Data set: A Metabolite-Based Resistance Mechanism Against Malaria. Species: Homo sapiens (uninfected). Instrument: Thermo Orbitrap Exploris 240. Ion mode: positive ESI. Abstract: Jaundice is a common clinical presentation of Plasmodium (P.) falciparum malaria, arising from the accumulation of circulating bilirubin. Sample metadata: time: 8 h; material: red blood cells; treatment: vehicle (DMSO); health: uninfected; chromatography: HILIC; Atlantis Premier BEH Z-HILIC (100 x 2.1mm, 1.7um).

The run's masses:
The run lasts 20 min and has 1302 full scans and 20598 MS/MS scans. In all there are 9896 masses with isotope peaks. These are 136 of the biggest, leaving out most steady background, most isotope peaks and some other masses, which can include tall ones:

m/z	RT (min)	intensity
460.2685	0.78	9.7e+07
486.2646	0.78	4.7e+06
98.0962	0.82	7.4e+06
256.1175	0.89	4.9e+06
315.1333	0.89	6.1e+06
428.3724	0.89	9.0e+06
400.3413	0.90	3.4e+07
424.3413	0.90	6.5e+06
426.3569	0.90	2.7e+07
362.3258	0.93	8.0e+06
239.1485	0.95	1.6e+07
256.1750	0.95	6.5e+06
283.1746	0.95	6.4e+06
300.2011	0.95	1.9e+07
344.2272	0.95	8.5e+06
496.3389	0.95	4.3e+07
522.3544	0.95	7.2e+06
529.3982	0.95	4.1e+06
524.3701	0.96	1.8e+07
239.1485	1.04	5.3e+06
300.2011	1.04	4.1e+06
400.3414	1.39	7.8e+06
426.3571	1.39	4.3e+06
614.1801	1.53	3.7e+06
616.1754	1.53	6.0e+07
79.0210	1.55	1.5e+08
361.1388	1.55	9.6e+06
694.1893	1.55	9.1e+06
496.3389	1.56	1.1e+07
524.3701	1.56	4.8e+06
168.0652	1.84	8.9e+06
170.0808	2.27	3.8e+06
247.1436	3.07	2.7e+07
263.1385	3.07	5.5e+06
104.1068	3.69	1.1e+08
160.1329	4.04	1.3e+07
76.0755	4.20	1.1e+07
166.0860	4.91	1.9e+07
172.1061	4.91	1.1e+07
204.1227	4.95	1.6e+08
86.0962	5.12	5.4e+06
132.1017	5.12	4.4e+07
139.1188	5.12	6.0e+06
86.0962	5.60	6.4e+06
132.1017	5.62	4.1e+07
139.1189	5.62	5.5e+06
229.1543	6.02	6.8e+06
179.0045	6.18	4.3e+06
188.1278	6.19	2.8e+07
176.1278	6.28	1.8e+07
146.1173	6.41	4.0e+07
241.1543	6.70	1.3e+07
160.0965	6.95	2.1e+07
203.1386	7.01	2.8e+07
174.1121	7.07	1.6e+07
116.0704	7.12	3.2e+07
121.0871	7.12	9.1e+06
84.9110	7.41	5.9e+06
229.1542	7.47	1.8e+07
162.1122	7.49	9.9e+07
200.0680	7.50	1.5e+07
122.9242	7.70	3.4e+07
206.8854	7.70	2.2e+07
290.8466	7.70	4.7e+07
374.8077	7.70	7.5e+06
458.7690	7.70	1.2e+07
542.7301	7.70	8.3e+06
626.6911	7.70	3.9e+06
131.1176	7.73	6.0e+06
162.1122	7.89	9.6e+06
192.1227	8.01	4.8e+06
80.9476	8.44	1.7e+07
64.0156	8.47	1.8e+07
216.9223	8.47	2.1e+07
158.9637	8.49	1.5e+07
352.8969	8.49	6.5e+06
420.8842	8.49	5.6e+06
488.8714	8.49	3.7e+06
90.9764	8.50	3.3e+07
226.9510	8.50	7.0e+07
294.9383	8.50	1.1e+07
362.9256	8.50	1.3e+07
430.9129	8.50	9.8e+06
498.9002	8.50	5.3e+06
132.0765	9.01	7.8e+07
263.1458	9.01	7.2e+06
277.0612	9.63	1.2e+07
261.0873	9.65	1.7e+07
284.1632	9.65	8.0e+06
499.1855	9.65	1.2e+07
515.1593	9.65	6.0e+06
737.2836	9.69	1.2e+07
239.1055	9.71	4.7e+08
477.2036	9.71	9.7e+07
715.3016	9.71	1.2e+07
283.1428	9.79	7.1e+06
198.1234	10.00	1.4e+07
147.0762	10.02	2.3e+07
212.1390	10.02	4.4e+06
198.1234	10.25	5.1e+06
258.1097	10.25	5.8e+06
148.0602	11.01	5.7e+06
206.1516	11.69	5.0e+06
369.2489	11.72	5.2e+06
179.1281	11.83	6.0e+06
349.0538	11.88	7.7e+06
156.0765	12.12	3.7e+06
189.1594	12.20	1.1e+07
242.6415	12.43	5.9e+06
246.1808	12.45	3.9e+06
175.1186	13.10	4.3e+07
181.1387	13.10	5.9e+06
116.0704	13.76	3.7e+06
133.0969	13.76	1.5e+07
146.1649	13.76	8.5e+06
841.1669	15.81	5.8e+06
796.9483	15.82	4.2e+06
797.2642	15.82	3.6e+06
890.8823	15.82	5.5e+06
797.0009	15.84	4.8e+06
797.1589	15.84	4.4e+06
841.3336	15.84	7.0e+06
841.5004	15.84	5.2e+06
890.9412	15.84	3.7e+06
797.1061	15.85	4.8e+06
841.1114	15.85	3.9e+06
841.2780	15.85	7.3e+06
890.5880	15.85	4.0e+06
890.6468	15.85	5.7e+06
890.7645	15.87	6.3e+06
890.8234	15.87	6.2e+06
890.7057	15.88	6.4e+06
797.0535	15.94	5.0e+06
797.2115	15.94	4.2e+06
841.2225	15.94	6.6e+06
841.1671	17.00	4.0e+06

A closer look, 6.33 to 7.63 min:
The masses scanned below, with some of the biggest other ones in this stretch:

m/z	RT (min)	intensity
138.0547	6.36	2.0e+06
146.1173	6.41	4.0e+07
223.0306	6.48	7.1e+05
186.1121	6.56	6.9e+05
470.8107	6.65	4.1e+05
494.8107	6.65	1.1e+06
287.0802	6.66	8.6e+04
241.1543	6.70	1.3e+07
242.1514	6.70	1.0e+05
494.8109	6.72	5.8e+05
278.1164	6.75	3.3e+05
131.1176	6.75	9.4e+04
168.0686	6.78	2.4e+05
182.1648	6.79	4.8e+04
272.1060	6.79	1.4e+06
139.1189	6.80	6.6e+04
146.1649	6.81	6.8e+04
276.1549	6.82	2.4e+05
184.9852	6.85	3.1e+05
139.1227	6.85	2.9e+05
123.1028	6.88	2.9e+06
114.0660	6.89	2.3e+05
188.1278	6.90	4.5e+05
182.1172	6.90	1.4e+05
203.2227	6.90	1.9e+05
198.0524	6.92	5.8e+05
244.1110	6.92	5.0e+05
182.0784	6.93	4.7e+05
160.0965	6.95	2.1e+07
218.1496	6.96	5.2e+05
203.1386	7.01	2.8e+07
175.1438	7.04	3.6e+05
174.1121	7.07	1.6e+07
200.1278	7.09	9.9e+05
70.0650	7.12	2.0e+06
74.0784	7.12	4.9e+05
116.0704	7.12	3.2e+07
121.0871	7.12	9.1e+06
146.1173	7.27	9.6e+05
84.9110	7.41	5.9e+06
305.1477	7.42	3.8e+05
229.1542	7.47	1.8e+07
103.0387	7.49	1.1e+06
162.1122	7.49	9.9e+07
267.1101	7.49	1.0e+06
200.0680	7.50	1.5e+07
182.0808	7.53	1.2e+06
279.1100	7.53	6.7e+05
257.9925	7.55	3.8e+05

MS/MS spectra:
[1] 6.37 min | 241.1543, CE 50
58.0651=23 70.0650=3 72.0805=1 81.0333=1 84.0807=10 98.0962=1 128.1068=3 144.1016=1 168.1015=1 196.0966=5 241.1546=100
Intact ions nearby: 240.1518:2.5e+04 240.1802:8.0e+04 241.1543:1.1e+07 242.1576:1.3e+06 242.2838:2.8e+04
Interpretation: Composition C12H21N2O3+; not identified further. Estimated probability 1.00. Class: Carboxylic acids and derivatives.
Peaks:
58.0651: C3H8N+ (loss of C9H13NO3)
70.0650: C4H8N+ (loss of C8H13NO3)
84.0807: C5H10N+ (loss of C7H11NO3)
98.0962: C6H12N+ (loss of C6H9NO3)
128.1068: C7H14NO+ (loss of C5H7NO2)
144.1016: C7H14NO2+ (loss of C5H7NO)
168.1015: C9H14NO2+ (loss of C3H7NO)
196.0966: C10H14NO3+ (loss of C2H7N)
241.1546: C12H21N2O3+ (precursor)

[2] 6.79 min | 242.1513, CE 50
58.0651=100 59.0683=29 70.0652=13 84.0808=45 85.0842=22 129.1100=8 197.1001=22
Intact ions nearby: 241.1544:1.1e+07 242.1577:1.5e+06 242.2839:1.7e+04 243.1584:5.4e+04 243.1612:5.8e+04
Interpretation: By mass alone: 84.0808 C5H10N+, 70.0652 C4H8N+, 58.0651 C3H8N+. Often a marker: 84.0808 (lysine or pipecolate immonium); isomers are possible. The spectrum may be mixed.

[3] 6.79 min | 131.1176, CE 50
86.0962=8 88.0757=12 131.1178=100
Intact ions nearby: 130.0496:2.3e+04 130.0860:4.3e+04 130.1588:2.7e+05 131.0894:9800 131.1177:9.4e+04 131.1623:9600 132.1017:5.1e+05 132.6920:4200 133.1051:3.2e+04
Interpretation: Likely formula C6H14N2O ([M+H]+, ion C6H15N2O+). A better scan would help confirm this. Estimated probability 0.84.
Peaks:
86.0962: C5H12N+ (loss of CH3NO)
88.0757: C4H10NO+ (loss of C2H5N)
131.1178: C6H15N2O+ (precursor)

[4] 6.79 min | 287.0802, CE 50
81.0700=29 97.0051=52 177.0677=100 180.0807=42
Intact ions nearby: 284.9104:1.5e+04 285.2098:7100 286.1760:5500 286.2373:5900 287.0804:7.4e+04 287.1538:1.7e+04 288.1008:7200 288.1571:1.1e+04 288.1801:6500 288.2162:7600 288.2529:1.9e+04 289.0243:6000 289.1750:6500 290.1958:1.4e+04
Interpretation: Likely formula C9H20O6P2 ([M+H]+, ion C9H21O6P2+). Estimated probability 0.73.
Chance of each structure for C9H20O6P2 [M+H]+:
0.40 CCC1(COP(C)(=O)OC)COP(C)(=O)OC1
0.60 something else
Peaks:
81.0700: C6H9+
97.0051: CH6O3P+ (loss of C8H15O3P)
177.0677: C7H14O3P+ (loss of C2H7O3P)

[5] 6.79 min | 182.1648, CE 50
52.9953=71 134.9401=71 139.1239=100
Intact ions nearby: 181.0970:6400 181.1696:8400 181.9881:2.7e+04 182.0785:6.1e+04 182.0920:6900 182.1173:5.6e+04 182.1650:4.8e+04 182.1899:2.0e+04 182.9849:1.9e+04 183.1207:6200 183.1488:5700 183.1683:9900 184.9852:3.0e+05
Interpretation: Tentative composition C10H20N3+. A better scan would help confirm this. The spectrum may be mixed.

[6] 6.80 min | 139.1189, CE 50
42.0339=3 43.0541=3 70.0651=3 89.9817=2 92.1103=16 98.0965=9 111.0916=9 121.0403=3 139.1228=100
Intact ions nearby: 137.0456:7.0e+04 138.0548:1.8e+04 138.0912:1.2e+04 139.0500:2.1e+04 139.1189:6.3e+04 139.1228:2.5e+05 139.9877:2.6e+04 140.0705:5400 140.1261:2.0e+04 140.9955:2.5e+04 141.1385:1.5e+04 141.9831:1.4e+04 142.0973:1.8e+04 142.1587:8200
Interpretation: By mass alone: 43.0541 C3H7+. The spectrum may be mixed.

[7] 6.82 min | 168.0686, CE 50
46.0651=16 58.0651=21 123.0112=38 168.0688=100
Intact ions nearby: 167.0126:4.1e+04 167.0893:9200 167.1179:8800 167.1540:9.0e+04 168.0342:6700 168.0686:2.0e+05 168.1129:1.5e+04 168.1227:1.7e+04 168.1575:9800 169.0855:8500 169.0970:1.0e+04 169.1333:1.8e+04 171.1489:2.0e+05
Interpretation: Tentatively 3-(dimethylamino)propane-1-sulfonic acid, CN(C)CCCS(=O)(=O)O (C5H13NO3S, [M+H]+). Estimated probability 0.69. Class: Organic sulfonic acids and derivatives.
Chance of each structure for C5H13NO3S [M+H]+:
0.69 3-(dimethylamino)propane-1-sulfonic acid, CN(C)CCCS(=O)(=O)O
0.31 something else
Peaks:
46.0651: C2H8N+ (loss of C3H6O3S)
58.0651: C3H8N+ (loss of C2H6O3S)
123.0112: C3H7O3S+ (loss of C2H7N)
168.0688: C5H14NO3S+ (precursor)

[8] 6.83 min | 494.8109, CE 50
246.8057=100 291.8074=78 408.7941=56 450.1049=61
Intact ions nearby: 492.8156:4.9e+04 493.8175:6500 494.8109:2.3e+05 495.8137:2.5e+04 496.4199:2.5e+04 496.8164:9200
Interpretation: Likely inorganic or metal-containing ion. Estimated probability 0.65.

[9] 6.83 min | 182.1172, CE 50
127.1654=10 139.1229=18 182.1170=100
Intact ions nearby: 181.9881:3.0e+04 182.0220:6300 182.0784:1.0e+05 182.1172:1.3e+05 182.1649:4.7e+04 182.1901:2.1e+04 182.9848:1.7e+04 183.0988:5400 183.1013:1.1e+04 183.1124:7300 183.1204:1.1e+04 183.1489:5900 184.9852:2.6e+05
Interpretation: Tentative composition C10H16NO2+. A better scan would help confirm this. The spectrum may be mixed.

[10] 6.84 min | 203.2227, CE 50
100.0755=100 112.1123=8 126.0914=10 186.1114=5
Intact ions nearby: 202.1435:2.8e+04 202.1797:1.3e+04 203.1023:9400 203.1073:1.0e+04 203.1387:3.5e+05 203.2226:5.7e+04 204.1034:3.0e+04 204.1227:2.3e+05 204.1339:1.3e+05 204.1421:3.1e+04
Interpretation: Tentative composition C10H27N4+. The spectrum may be mixed.

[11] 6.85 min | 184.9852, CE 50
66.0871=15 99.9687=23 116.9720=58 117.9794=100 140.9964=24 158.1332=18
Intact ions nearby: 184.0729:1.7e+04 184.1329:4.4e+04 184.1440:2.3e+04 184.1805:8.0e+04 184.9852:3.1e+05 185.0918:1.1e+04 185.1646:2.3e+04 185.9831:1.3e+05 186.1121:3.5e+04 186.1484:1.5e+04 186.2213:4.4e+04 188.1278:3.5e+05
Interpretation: Likely inorganic or metal-containing ion. Estimated probability 0.80.

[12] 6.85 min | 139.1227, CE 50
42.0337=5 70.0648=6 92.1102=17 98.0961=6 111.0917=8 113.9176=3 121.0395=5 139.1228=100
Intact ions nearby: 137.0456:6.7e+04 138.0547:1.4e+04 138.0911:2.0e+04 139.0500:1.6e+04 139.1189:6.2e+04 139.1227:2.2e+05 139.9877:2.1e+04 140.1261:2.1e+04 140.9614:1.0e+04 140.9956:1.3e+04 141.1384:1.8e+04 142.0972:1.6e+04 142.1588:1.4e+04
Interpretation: Composition C8H15N2+; not identified further. Estimated probability 0.99.
Peaks:
42.0337: C2H4N+ (loss of C6H11N)
70.0648: C4H8N+ (loss of C4H7N)
98.0961: C6H12N+ (loss of C2H3N)
111.0917: C6H11N2+ (loss of C2H4)
139.1228: C8H15N2+ (precursor)

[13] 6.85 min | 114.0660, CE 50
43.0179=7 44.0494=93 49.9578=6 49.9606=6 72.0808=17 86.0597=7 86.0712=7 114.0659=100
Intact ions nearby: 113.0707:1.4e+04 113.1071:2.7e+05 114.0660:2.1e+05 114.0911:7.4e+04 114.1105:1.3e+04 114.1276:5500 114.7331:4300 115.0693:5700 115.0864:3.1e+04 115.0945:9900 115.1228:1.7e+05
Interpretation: [M+H]+ of C4H7N3O, probably Creatinine, CN1CC(=O)NC1=N. Estimated probability 0.87. Class: Carboxylic acids and derivatives.
Chance of each structure for C4H7N3O [M+H]+:
0.87 Creatinine, CN1CC(=O)NC1=N
0.13 something else
Peaks:
43.0179: C2H3O+ (loss of C2H5N3)
44.0494: C2H6N+ (loss of C2H2N2O)
86.0712: C3H8N3+ (loss of CO)
114.0659: C4H8N3O+ (precursor)

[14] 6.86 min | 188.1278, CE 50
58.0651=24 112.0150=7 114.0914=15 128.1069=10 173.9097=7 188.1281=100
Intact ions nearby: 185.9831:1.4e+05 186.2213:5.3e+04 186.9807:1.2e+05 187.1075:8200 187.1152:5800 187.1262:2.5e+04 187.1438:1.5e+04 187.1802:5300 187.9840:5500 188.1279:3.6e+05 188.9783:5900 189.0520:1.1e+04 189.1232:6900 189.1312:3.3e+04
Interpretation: Likely formula C9H17NO3 ([M+H]+, ion C9H18NO3+). Estimated probability 0.78.
Peaks:
58.0651: C3H8N+ (loss of C6H10O3)
114.0914: C6H12NO+ (loss of C3H6O2)
128.1069: C7H14NO+ (loss of C2H4O2)
188.1281: C9H18NO3+ (precursor)

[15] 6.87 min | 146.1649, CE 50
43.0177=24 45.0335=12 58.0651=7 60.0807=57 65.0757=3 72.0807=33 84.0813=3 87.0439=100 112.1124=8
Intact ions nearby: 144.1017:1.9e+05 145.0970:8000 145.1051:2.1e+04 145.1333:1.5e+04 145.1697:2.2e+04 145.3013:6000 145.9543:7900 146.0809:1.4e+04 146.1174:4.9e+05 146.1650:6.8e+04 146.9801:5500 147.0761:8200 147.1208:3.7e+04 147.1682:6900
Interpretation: Composition C7H20N3+; not identified further. The spectrum may be mixed.

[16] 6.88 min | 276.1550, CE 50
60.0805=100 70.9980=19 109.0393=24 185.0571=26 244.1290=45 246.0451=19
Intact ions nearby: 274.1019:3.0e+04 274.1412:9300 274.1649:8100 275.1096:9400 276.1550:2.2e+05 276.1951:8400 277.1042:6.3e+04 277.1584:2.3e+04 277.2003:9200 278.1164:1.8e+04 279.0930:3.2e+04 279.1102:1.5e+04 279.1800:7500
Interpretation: Tentative composition C11H22N3O5+. Estimated probability 0.57.
Peaks:
60.0805: C3H10N+
109.0393: C5H5N2O+
244.1290: C10H18N3O4+ (loss of CH4O)

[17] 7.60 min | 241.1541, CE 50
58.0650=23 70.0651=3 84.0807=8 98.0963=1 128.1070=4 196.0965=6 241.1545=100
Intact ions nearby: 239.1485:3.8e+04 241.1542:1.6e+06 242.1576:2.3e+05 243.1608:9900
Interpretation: Composition C12H21N2O3+; not identified further. Estimated probability 1.00. Class: Carboxylic acids and derivatives.
Peaks:
58.0650: C3H8N+ (loss of C9H13NO3)
70.0651: C4H8N+ (loss of C8H13NO3)
84.0807: C5H10N+ (loss of C7H11NO3)
98.0963: C6H12N+ (loss of C6H9NO3)
128.1070: C7H14NO+ (loss of C5H7NO2)
196.0965: C10H14NO3+ (loss of C2H7N)
241.1545: C12H21N2O3+ (precursor)

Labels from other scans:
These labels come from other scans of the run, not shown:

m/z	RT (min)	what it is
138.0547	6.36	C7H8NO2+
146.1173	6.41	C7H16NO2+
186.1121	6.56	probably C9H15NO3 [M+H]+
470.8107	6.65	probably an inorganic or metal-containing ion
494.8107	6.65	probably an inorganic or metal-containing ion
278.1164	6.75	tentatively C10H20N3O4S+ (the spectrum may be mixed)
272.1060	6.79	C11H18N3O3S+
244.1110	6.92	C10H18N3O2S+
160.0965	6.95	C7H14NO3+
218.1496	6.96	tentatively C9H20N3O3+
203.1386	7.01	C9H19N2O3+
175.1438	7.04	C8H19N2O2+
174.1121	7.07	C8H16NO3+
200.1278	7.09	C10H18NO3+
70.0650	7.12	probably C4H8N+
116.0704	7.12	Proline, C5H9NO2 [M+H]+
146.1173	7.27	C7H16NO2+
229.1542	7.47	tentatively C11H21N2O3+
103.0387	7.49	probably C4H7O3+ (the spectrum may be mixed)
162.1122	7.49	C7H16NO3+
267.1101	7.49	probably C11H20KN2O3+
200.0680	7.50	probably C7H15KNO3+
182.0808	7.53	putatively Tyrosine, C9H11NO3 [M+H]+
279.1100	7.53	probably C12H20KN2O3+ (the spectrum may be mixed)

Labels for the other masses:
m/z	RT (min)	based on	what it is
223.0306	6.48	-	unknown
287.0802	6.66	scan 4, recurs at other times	probably C9H20O6P2 [M+H]+ (perhaps background, or a peak's tail)
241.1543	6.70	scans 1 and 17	C12H21N2O3+
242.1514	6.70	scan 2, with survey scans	probably an isotope peak of 241.1543
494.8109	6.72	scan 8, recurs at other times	probably an inorganic or metal-containing ion (perhaps background, or a peak's tail)
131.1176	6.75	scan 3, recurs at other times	probably C6H14N2O [M+H]+ (perhaps background, or a peak's tail)
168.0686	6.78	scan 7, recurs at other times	tentatively 3-(dimethylamino)propane-1-sulfonic acid, C5H13NO3S [M+H]+, usually a lab contaminant (perhaps background, or a peak's tail)
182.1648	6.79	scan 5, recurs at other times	tentatively C10H20N3+ (the spectrum may be mixed) (perhaps background, or a peak's tail)
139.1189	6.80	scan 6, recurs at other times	unknown (perhaps background, or a peak's tail)
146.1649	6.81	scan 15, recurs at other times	probably C7H20N3+ (the spectrum may be mixed) (perhaps background, or a peak's tail)
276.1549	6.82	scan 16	tentatively C11H22N3O5+
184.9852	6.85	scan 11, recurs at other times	probably an inorganic or metal-containing ion (perhaps background, or a peak's tail)
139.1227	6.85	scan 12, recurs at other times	C8H15N2+ (perhaps background, or a peak's tail)
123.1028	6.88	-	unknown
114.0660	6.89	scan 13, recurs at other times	likely Creatinine, C4H7N3O [M+H]+ (perhaps background, or a peak's tail)
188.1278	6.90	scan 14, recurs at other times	probably C9H17NO3 [M+H]+ (perhaps background, or a peak's tail)
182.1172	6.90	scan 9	tentatively C10H16NO2+ (the spectrum may be mixed)
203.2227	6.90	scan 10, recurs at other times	tentatively C10H27N4+ (the spectrum may be mixed) (perhaps background, or a peak's tail)
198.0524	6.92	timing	probably [M+K]+ of the molecule that gives 160.0965 (C7H13NO3)
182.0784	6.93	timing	probably [M+Na]+ of the molecule that gives 160.0965 (C7H13NO3)
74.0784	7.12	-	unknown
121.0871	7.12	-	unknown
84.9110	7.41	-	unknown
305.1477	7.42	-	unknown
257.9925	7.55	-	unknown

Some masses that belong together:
- At 6.95 min, 3 masses probably come from one molecule, C7H13NO3: 160.0965 [M+H]+, 182.0784 [M+Na]+ and 198.0524 [M+K]+.